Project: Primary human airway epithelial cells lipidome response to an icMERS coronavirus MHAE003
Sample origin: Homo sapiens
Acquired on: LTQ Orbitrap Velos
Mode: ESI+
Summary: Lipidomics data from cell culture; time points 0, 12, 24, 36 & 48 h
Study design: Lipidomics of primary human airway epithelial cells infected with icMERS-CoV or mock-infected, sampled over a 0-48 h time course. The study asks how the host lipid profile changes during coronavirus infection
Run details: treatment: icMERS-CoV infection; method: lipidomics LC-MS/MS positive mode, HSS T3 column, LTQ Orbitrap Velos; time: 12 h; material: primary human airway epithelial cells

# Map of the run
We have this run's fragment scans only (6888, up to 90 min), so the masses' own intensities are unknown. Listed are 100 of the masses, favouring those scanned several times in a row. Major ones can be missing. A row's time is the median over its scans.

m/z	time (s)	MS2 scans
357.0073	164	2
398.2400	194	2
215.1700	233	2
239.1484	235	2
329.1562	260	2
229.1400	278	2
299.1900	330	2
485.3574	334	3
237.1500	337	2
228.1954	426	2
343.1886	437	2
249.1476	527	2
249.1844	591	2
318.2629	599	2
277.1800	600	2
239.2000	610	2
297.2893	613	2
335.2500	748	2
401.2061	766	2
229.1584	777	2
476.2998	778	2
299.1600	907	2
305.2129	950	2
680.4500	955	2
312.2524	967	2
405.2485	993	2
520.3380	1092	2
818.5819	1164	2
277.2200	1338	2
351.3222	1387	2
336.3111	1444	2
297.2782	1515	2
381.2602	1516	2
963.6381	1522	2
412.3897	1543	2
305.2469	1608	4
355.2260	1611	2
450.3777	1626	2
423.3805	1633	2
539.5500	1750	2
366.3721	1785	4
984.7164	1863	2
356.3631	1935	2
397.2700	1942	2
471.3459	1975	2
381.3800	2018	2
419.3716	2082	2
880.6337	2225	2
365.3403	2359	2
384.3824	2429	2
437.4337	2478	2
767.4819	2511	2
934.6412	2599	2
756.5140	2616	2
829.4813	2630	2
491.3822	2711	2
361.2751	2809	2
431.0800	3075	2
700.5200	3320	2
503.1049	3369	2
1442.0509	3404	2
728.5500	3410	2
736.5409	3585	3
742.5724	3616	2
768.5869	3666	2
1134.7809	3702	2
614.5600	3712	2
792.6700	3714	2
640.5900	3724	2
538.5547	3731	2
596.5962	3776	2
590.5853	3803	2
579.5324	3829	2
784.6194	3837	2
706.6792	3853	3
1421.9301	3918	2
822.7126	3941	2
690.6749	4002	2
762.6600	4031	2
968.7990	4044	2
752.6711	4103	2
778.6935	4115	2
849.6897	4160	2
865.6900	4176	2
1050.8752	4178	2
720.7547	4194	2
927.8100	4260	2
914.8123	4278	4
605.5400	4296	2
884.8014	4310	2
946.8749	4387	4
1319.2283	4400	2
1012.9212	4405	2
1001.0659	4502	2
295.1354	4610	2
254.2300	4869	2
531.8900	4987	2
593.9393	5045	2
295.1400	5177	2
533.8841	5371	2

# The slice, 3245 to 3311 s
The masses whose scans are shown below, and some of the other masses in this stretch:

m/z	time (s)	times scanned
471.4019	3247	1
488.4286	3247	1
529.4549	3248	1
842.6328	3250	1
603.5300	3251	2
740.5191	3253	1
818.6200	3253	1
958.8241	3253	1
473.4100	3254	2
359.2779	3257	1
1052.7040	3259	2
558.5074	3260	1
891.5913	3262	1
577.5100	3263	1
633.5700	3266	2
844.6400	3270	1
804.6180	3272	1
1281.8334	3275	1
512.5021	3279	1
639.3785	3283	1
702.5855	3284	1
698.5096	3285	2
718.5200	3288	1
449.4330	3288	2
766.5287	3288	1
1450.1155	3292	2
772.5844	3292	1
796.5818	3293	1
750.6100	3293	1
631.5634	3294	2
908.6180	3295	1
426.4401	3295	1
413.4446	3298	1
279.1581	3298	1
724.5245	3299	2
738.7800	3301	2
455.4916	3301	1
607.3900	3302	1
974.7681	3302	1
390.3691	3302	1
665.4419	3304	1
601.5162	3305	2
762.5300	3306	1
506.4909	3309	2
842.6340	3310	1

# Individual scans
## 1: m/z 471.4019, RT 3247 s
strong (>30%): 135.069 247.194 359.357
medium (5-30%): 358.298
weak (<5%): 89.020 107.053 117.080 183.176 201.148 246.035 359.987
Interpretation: Best ion formula, uncertain: C28H55O5+. A better scan would help confirm this. Some main peaks are unassigned, so the spectrum may be mixed.

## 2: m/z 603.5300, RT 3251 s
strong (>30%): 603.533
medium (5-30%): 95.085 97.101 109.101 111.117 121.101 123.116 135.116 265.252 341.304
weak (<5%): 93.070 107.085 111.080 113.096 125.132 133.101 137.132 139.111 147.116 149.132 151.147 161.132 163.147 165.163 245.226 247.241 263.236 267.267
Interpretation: C39H71O4+; most likely C39H72O5 as [M+H-H2O]+. No structure assigned.
Fragment ions: 93.070: C7H9+; 95.085: C7H11+; 97.101: C7H13+; 107.085: C8H11+; 109.101: C8H13+; 111.080: C7H11O+; 111.117: C8H15+; 113.096: C7H13O+; 121.101: C9H13+; 123.116: C9H15+; 125.132: C9H17+; 133.101: C10H13+; 135.116: C10H15+; 137.132: C10H17+; 139.111: C9H15O+; 147.116: C11H15+; 149.132: C11H17+; 151.147: C11H19+; 161.132: C12H17+; 163.147: C12H19+; 165.163: C12H21+; 245.226: C18H29+; 247.241: C18H31+; 263.236: C18H31O+; 265.252: C18H33O+; 267.267: C18H35O+; 341.304: C21H41O3+; 603.533: C39H71O4+ (precursor)

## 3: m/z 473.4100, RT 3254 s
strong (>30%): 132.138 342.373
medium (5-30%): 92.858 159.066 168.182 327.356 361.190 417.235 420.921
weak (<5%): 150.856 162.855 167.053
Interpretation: Fragments with one fitting formula: 132.138 C7H18NO+. Ranked ion formulas (unconfirmed): C30H53N2O2+ 0.15.

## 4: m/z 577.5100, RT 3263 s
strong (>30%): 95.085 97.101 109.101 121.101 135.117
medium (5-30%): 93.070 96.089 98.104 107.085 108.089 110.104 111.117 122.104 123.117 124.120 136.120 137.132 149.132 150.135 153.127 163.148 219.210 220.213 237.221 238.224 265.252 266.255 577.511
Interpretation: Fragments with one fitting formula: 163.148 C12H19+, 149.132 C11H17+, 137.132 C10H17+, 135.117 C10H15+, 123.117 C9H15+, 121.101 C9H13+, 111.117 C8H15+, 109.101 C8H13+, 107.085 C8H11+, 97.101 C7H13+, 95.085 C7H11+, 93.070 C7H9+. Ranked ion formulas (unconfirmed): C37H70O2P+ 0.77.

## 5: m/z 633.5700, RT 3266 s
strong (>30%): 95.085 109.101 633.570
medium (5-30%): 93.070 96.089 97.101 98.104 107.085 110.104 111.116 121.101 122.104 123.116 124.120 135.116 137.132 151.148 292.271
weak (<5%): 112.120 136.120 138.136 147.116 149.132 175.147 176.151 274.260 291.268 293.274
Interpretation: Fragments with one fitting formula: 151.148 C11H19+, 149.132 C11H17+, 147.116 C11H15+, 137.132 C10H17+, 135.116 C10H15+, 123.116 C9H15+, 121.101 C9H13+, 111.116 C8H15+, 109.101 C8H13+, 107.085 C8H11+, 97.101 C7H13+, 95.085 C7H11+, 93.070 C7H9+.

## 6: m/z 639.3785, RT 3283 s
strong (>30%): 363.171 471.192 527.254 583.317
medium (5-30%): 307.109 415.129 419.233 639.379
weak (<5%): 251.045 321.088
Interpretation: Neutral losses: C4H8 to 583.317. Ranked ion formulas (unconfirmed): C38H56O6P+ 0.26.

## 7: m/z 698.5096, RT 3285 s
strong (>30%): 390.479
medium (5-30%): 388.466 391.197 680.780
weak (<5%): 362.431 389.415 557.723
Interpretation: Best ion formula, uncertain: C39H73NO7P+.

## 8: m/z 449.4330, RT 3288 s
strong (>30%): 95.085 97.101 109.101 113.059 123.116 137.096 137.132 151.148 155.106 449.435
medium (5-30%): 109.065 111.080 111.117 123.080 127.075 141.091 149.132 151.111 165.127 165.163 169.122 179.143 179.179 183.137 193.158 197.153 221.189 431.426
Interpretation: Formula only (level 4): ion C30H57O2+; adduct uncertain.
Fragment ions: 95.085: C7H11+; 97.101: C7H13+; 109.065: C7H9O+; 109.101: C8H13+; 111.080: C7H11O+; 111.117: C8H15+; 113.059: C6H9O2+; 123.080: C8H11O+; 123.116: C9H15+; 127.075: C7H11O2+; 137.096: C9H13O+; 137.132: C10H17+; 141.091: C8H13O2+; 149.132: C11H17+; 151.111: C10H15O+; 151.148: C11H19+; 155.106: C9H15O2+; 165.127: C11H17O+; 165.163: C12H21+; 169.122: C10H17O2+; 179.143: C12H19O+; 179.179: C13H23+; 183.137: C11H19O2+; 193.158: C13H21O+; 197.153: C12H21O2+; 221.189: C15H25O+; 431.426: C30H55O+ (H2O lost); 449.435: C30H57O2+ (precursor)

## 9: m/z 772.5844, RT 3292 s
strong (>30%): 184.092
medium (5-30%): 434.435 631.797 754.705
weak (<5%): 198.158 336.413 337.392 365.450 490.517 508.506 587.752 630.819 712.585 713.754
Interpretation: Composition C43H83NO8P+; not identified further. A better scan would help confirm this. Some main peaks are unassigned, so the spectrum may be mixed.

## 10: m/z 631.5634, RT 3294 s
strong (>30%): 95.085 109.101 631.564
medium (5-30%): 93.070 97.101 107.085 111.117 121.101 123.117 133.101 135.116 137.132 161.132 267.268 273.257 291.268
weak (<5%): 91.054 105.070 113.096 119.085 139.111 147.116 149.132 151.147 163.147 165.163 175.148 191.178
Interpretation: C41H75O4+; most likely C41H76O5 as [M+H-H2O]+. No structure assigned.
Fragment ions: 91.054: C7H7+; 93.070: C7H9+; 95.085: C7H11+; 97.101: C7H13+; 105.070: C8H9+; 107.085: C8H11+; 109.101: C8H13+; 111.117: C8H15+; 113.096: C7H13O+; 119.085: C9H11+; 121.101: C9H13+; 123.117: C9H15+; 133.101: C10H13+; 135.116: C10H15+; 137.132: C10H17+; 139.111: C9H15O+; 147.116: C11H15+; 149.132: C11H17+; 151.147: C11H19+; 161.132: C12H17+; 163.147: C12H19+; 165.163: C12H21+; 175.148: C13H19+; 191.178: C14H23+; 267.268: C18H35O+; 273.257: C20H33+; 291.268: C20H35O+; 631.564: C41H75O4+ (precursor)

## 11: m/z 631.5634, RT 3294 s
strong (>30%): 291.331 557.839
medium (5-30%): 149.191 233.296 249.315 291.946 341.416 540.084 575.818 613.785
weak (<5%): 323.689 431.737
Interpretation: Composition C41H75O4+; not identified further. A better scan would help confirm this.

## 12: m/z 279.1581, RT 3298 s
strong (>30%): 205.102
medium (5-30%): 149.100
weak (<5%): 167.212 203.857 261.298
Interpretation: Best ion formula, uncertain: C16H23O4+.

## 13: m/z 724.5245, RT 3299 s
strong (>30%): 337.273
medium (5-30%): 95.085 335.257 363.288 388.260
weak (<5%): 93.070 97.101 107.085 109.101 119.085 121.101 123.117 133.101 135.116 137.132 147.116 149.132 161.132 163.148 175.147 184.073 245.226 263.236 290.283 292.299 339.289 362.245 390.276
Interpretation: Tentatively the lipid PE O-36:5 (C41H74NO7P, [M+H]+).
Fragment ions: 95.085: C7H11+; 109.101: C8H13+; 290.283: C20H36N+; 335.257: C21H35O3+; 337.273: C21H37O3+; 363.288: C23H39O3+; 388.260: C20H39NO4P+

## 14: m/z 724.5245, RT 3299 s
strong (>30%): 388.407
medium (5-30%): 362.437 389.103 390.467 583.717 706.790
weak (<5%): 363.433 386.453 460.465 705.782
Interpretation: Tentatively the lipid PE 36:3 (C41H76NO8P, [M+H-H2O]+).

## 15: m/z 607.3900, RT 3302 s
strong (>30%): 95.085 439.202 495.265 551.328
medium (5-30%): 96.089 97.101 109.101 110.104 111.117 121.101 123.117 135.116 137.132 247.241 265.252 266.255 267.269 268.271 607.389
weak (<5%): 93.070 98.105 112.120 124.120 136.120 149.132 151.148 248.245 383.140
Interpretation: C38H56O4P+; most likely C38H55O4P as [M+H]+. No structure assigned.
Ranked candidates for C38H55O4P [M+H]+: CC(C)(C)c1ccc(OP(=O)(Oc2ccc(C(C)(C)C)cc2C(C)(C)C)Oc2ccc(C(C)(C)C)cc2C(C)(C)C)cc1 (in silico): 0.15; (2-tert-butylphenyl) bis(2,4-ditert-butylphenyl) phosphate, CC(C)(C)c1ccc(OP(=O)(Oc2ccccc2C(C)(C)C)Oc2ccc(C(C)(C)C)cc2C(C)(C)C)c(C(C)(C)C)c1: 0.06; not listed: 0.79
Fragment ions: 95.085: C7H11+; 97.101: C7H13+; 109.101: C8H13+; 111.117: C8H15+; 121.101: C9H13+; 123.117: C9H15+; 135.116: C10H15+; 137.132: C10H17+; 149.132: C11H17+; 247.241: C18H31+; 265.252: C18H33O+; 267.269: C18H35O+; 439.202: C26H32O4P+; 495.265: C30H40O4P+; 551.328: C34H48O4P+ (C4H8 lost); 607.389: C38H56O4P+ (precursor)

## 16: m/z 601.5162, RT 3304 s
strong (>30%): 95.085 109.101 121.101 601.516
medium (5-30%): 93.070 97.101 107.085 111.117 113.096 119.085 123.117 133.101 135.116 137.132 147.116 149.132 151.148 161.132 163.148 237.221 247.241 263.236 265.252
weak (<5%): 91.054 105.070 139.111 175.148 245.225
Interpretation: C39H69O4+; most likely C39H70O5 as [M+H-H2O]+. No structure assigned.
Fragment ions: 91.054: C7H7+; 93.070: C7H9+; 95.085: C7H11+; 97.101: C7H13+; 105.070: C8H9+; 107.085: C8H11+; 109.101: C8H13+; 111.117: C8H15+; 113.096: C7H13O+; 119.085: C9H11+; 121.101: C9H13+; 123.117: C9H15+; 133.101: C10H13+; 135.116: C10H15+; 137.132: C10H17+; 139.111: C9H15O+; 147.116: C11H15+; 149.132: C11H17+; 151.148: C11H19+; 161.132: C12H17+; 163.148: C12H19+; 175.148: C13H19+; 237.221: C16H29O+; 245.225: C18H29+; 247.241: C18H31+; 263.236: C18H31O+; 265.252: C18H33O+; 601.516: C39H69O4+ (precursor)

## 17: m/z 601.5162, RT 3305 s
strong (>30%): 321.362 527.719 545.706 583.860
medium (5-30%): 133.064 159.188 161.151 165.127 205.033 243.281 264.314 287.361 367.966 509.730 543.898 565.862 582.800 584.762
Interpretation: Best ion formula, uncertain: C39H69O4+. A better scan would help confirm this.

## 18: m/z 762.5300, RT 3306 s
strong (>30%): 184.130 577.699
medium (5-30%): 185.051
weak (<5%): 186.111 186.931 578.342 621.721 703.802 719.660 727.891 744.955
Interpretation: Best ion formula, uncertain: C40H77NO10P+. A better scan would help confirm this. Some main peaks are unassigned, so the spectrum may be mixed.

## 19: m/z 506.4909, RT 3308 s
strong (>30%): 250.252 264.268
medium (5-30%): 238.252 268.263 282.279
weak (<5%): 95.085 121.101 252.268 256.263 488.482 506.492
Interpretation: ceramide; Cer 33:1;O2; C33H65NO3; [M+H-H2O]+.
Fragment ions: 238.252: C16H32N+; 250.252: C17H32N+; 252.268: C17H34N+; 264.268: C18H34N+; 268.263: C17H34NO+; 282.279: C18H36NO+; 506.492: C33H64NO2+ (precursor)

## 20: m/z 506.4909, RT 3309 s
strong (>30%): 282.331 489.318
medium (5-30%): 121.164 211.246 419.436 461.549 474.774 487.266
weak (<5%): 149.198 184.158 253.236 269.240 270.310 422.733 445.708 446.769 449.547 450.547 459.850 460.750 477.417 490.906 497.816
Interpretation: Composition C33H64NO2+; not identified further. A better scan would help confirm this. Some main peaks are unassigned, so the spectrum may be mixed.

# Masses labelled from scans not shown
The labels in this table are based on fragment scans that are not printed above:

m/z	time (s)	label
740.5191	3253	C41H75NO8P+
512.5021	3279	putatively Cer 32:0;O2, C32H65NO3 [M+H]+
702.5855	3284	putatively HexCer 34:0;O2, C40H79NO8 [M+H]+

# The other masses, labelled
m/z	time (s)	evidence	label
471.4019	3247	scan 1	tentatively C28H55O5+ (the spectrum may be mixed)
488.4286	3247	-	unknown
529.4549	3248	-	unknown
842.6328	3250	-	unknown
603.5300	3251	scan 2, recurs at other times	probably C39H72O5 [M+H-H2O]+ (perhaps background, or a peak's tail)
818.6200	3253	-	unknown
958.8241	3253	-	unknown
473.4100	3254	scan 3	unknown
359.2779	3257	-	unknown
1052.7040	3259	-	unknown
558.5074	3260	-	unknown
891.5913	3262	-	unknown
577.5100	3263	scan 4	unknown
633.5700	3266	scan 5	unknown
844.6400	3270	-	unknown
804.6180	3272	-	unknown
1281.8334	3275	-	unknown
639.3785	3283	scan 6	unknown
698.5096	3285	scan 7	tentatively C39H73NO7P+
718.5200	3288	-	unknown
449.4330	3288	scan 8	C30H57O2+
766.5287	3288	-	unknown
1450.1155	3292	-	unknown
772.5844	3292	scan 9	probably C43H83NO8P+ (the spectrum may be mixed)
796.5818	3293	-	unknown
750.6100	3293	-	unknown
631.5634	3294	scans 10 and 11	probably C41H76O5 [M+H-H2O]+
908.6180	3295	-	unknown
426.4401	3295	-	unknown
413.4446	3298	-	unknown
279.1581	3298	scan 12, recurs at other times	tentatively C16H23O4+ (perhaps background, or a peak's tail)
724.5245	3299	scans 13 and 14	tentatively PE O-36:5, C41H74NO7P [M+H]+
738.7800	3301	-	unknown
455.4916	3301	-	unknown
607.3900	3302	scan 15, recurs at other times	probably C38H55O4P [M+H]+ (perhaps background, or a peak's tail)
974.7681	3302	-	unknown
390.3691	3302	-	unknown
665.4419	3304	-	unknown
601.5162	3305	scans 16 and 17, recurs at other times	probably C39H70O5 [M+H-H2O]+ (perhaps background, or a peak's tail)
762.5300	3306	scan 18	tentatively C40H77NO10P+ (the spectrum may be mixed)
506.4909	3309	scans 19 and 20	Cer 33:1;O2, C33H65NO3 [M+H-H2O]+
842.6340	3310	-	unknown